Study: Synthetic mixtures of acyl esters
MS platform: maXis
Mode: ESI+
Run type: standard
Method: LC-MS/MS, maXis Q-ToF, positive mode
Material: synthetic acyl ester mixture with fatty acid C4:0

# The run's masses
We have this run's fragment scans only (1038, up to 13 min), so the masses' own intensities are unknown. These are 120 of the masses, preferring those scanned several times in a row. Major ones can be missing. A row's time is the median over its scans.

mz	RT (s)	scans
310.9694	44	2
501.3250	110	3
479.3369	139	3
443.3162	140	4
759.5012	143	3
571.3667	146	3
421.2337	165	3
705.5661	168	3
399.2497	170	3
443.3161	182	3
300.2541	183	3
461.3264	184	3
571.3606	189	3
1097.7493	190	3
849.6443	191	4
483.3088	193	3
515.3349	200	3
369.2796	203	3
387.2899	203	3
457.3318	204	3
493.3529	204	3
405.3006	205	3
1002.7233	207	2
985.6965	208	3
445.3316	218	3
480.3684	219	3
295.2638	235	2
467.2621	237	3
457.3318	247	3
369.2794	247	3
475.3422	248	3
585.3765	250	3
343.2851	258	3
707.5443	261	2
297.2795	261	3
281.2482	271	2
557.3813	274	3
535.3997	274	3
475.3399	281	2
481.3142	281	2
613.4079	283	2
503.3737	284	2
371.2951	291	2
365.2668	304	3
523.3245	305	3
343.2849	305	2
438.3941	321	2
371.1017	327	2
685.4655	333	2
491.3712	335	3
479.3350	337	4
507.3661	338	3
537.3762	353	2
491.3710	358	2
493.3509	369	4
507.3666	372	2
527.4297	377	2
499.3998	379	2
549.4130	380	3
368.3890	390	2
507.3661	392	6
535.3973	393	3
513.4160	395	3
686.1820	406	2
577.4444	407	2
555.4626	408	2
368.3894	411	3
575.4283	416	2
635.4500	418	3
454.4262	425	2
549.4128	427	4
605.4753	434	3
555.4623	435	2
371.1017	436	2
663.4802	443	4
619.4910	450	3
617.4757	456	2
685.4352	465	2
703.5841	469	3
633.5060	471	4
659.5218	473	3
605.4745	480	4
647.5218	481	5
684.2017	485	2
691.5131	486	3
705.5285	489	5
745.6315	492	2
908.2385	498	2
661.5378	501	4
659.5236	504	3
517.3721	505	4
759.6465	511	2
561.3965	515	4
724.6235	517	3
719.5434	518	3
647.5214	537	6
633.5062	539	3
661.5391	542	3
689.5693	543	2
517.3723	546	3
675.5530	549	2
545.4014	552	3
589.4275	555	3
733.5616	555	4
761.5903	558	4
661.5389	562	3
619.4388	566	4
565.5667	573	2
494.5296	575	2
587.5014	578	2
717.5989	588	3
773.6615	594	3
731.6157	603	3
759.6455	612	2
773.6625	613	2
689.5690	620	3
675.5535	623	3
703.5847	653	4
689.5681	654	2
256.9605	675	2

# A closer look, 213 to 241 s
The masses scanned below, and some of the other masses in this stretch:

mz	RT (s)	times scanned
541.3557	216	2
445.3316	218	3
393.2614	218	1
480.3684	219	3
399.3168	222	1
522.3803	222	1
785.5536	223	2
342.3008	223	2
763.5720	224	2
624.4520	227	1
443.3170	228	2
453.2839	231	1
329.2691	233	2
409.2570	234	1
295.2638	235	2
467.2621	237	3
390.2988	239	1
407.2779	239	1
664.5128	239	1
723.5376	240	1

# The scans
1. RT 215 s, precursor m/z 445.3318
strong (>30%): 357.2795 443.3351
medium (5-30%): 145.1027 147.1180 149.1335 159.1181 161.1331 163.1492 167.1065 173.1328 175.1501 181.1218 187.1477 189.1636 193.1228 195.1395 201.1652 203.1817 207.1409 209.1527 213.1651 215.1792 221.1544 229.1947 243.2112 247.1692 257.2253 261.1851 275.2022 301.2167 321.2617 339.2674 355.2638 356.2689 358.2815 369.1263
Best ion formula, uncertain: C28H45O4+.

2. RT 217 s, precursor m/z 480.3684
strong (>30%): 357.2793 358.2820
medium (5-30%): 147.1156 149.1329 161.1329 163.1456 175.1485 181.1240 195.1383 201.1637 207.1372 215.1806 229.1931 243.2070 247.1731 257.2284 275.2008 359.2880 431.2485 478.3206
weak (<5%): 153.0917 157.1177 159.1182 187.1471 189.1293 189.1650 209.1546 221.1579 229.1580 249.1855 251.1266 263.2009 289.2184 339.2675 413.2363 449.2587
Best ion formula, uncertain: C28H50NO5+. Some main peaks are unassigned, so the spectrum may be mixed.

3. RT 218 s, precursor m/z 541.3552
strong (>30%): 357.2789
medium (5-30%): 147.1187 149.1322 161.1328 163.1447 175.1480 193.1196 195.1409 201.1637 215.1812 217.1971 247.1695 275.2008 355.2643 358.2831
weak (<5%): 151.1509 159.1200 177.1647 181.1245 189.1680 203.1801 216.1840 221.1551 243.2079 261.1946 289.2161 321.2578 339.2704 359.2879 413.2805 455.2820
Best ion formula, uncertain: C30H53O6S+.
Annotated peaks: 149.1322 C11H17+; 161.1328 C12H17+; 175.1480 C13H19+; 201.1637 C15H21+; 217.1971 C13H29S+; 247.1695 C16H23O2+; 275.2008 C18H27O2+; 355.2643 C21H39O2S+; 357.2789 C24H37O2+; 455.2820 C25H43O5S+ loss of C5H10O

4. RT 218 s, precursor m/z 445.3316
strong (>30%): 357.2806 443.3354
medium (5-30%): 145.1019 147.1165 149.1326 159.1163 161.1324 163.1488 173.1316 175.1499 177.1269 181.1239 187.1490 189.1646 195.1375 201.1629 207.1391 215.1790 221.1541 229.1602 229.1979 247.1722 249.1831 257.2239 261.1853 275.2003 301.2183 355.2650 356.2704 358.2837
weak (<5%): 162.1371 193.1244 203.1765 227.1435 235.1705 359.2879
Best ion formula, uncertain: C28H45O4+.

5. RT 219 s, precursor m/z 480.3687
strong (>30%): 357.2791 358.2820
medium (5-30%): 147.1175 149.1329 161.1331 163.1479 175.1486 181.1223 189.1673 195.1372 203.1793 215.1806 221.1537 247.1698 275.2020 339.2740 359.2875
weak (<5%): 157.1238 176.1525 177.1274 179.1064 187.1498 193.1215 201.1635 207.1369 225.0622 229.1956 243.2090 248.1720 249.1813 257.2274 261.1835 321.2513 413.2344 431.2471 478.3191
Best ion formula, uncertain: C28H50NO5+. Some main peaks are unassigned, so the spectrum may be mixed.

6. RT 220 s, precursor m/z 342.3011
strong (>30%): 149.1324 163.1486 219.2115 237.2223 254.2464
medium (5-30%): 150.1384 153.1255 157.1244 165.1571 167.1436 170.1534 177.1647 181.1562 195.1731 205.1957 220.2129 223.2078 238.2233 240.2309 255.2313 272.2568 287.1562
Best ion formula, uncertain: C20H40NO3+. A better scan would help confirm this.

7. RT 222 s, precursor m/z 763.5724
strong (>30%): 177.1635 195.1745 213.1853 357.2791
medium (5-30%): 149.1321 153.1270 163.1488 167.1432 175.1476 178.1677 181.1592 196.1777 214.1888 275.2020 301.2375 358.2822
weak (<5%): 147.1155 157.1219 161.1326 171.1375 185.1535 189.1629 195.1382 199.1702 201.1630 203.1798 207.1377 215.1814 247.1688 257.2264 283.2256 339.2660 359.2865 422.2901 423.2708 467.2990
By mass alone: 167.1432 C11H19O+, 153.1270 C10H17O+, 149.1321 C11H17+.

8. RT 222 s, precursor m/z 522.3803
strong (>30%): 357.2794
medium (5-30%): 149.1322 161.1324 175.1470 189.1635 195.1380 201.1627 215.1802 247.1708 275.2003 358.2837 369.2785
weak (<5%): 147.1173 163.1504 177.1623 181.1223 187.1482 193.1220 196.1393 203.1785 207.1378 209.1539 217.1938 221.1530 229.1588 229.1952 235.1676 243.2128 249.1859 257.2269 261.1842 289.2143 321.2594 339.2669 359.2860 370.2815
Best ion formula, uncertain: C30H52NO6+. Likely class: Steroids and steroid derivatives.
Annotated peaks: 147.1173 C11H15+; 149.1322 C11H17+; 161.1324 C12H17+; 175.1470 C13H19+; 189.1635 C14H21+; 195.1380 C12H19O2+; 201.1627 C15H21+; 207.1378 C13H19O2+; 257.2269 C19H29+; 275.2003 C18H27O2+; 357.2794 C24H37O2+

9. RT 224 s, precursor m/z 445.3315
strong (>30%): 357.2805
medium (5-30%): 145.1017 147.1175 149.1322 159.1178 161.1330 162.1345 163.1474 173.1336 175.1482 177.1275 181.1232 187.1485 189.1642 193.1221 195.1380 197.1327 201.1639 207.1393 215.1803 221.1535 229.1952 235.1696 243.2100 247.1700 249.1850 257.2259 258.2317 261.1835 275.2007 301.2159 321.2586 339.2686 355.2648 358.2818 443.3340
Ion formula C28H45O4+; adduct and structure open.
Annotated peaks: 145.1017 C11H13+; 147.1175 C11H15+; 149.1322 C11H17+; 161.1330 C12H17+; 163.1474 C12H19+; 175.1482 C13H19+; 177.1275 C12H17O+; 187.1485 C14H19+; 189.1642 C14H21+; 193.1221 C12H17O2+; 195.1380 C12H19O2+; 197.1327 C15H17+; 201.1639 C15H21+; 221.1535 C14H21O2+; 229.1952 C17H25+; 235.1696 C15H23O2+; 243.2100 C18H27+; 247.1700 C16H23O2+; 249.1850 C16H25O2+; 257.2259 C19H29+; 261.1835 C17H25O2+; 275.2007 C18H27O2+; 301.2159 C20H29O2+; 339.2686 C24H35O+

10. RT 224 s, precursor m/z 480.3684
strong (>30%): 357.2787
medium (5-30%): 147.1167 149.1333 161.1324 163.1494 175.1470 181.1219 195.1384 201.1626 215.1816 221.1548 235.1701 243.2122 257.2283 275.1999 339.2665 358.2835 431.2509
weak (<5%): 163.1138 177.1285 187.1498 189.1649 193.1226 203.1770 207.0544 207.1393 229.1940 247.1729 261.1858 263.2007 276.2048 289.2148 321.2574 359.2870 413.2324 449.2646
Best ion formula, uncertain: C28H50NO5+. Some main peaks are unassigned, so the spectrum may be mixed.

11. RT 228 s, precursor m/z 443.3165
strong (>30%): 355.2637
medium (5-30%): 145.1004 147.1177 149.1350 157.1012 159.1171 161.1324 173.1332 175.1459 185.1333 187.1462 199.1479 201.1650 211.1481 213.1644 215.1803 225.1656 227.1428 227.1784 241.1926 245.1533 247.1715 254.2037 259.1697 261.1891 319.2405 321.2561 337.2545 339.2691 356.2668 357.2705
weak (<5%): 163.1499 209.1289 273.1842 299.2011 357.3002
[M+H-2H2O]+ of C28H46O6; probably CC(CCC(=O)OCC=CCO)C1CCC2C3C(O)CC4CC(O)CCC4(C)C3CC(O)C12C or a near isomer.
Annotated peaks: 145.1004 C11H13+; 157.1012 C12H13+; 159.1171 C12H15+; 161.1324 C12H17+; 199.1479 C15H19+; 211.1481 C16H19+; 213.1644 C16H21+; 227.1428 C16H19O+; 227.1784 C17H23+; 245.1533 C16H21O2+; 259.1697 C17H23O2+; 273.1842 C18H25O2+; 299.2011 C20H27O2+; 321.2561 C24H33+; 339.2691 C24H35O+; 355.2637 C24H35O2+ loss of C4H8O2
Structure candidates for C28H46O6 [M+H-2H2O]+, most likely first: CC(CCC(=O)OCC=CCO)C1CCC2C3C(O)CC4CC(O)CCC4(C)C3CC(O)C12C: 22%; CCCC(=O)OC1CCC2(C)C(C1)CC(O)C1C2CC(O)C2(C)C(C(C)CCC(=O)O)CCC12 (in silico): 5%; none of these: 73%

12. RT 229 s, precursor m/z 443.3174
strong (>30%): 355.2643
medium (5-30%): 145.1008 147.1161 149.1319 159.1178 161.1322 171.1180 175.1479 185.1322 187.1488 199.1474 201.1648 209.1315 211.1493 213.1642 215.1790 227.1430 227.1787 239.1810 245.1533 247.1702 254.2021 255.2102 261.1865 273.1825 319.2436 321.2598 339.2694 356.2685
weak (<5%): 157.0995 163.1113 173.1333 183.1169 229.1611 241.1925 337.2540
By mass alone: 161.1322 C12H17+, 149.1319 C11H17+, 147.1161 C11H15+, 145.1008 C11H13+.

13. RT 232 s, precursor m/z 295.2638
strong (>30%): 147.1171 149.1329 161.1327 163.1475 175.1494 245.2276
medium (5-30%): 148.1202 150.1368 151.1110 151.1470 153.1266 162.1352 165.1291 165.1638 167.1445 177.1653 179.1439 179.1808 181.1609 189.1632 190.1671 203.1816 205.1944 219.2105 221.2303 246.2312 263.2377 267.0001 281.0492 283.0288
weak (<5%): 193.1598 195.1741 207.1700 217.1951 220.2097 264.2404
Likely formula C19H34O2 ([M+H]+, ion C19H35O2+).
Annotated peaks: 147.1171 C11H15+; 149.1329 C11H17+; 151.1110 C10H15O+; 151.1470 C11H19+; 153.1266 C10H17O+; 161.1327 C12H17+; 163.1475 C12H19+; 165.1638 C12H21+; 205.1944 C15H25+ loss of C4H10O2; 217.1951 C16H25+; 219.2105 C16H27+ loss of C3H8O2; 263.2377 C18H31O+ loss of CH4O

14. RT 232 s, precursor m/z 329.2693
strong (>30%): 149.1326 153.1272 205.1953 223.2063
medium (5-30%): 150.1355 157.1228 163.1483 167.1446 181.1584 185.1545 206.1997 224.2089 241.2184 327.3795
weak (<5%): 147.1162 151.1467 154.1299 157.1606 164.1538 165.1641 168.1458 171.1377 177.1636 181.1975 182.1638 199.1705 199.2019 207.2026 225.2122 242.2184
Ion formula C19H37O4+; adduct and structure open.
Annotated peaks: 149.1326 C11H17+; 153.1272 C10H17O+; 157.1228 C9H17O2+; 163.1483 C12H19+; 181.1584 C12H21O+; 223.2063 C15H27O+

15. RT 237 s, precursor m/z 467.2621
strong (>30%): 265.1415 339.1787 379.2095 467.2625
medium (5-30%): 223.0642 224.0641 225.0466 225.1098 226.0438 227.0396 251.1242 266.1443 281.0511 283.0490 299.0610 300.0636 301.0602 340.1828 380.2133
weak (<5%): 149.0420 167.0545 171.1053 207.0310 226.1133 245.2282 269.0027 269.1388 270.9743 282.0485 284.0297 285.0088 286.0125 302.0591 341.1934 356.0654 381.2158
Likely formula C23H40O8 ([M+Na]+, ion C23H40NaO8+).
Annotated peaks: 167.0545 C5H11O6+; 225.1098 C10H18NaO4+; 251.1242 C12H20NaO4+; 265.1415 C13H22NaO4+; 467.2625 C23H40NaO8+ precursor

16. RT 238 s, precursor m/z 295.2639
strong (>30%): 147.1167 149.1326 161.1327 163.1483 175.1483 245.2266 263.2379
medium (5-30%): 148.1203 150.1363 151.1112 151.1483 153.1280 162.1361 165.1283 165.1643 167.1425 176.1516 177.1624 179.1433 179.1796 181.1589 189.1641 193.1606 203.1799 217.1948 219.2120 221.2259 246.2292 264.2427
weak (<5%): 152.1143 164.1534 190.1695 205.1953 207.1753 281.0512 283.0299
Likely formula C19H34O2 ([M+H]+, ion C19H35O2+).
Annotated peaks: 147.1167 C11H15+; 149.1326 C11H17+; 151.1112 C10H15O+; 151.1483 C11H19+; 153.1280 C10H17O+; 161.1327 C12H17+; 163.1483 C12H19+; 165.1643 C12H21+; 167.1425 C11H19O+; 179.1433 C12H19O+; 179.1796 C13H23+; 181.1589 C12H21O+; 217.1948 C16H25+; 221.2259 C16H29+ loss of C3H6O2; 245.2266 C18H29+

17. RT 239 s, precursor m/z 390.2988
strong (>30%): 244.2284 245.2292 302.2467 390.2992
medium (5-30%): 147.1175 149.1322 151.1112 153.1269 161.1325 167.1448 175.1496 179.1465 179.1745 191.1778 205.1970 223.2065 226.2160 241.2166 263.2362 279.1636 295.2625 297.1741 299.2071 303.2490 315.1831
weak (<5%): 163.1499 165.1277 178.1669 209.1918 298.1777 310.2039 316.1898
By mass alone: 161.1325 C12H17+, 149.1322 C11H17+.

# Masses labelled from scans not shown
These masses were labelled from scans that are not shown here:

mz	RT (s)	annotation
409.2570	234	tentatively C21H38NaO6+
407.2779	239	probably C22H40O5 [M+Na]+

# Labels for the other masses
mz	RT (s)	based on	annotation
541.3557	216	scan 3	tentatively C30H53O6S+
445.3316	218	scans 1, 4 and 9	tentatively C28H45O4+
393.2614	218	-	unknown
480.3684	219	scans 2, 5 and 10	tentatively C28H50NO5+ (the spectrum may be mixed)
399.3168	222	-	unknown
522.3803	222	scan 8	tentatively C30H52NO6+
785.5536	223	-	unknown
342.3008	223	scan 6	tentatively C20H40NO3+
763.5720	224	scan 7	unknown
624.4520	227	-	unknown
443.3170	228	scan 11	likely CC(CCC(=O)OCC=CCO)C1CCC2C3C(O)CC4CC(O)CCC4(C)C3CC(O)C12C or an isomer, C28H46O6 [M+H-2H2O]+
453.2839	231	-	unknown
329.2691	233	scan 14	C19H37O4+
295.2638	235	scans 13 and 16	probably C19H34O2 [M+H]+
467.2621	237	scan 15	probably C23H40O8 [M+Na]+
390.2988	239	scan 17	unknown
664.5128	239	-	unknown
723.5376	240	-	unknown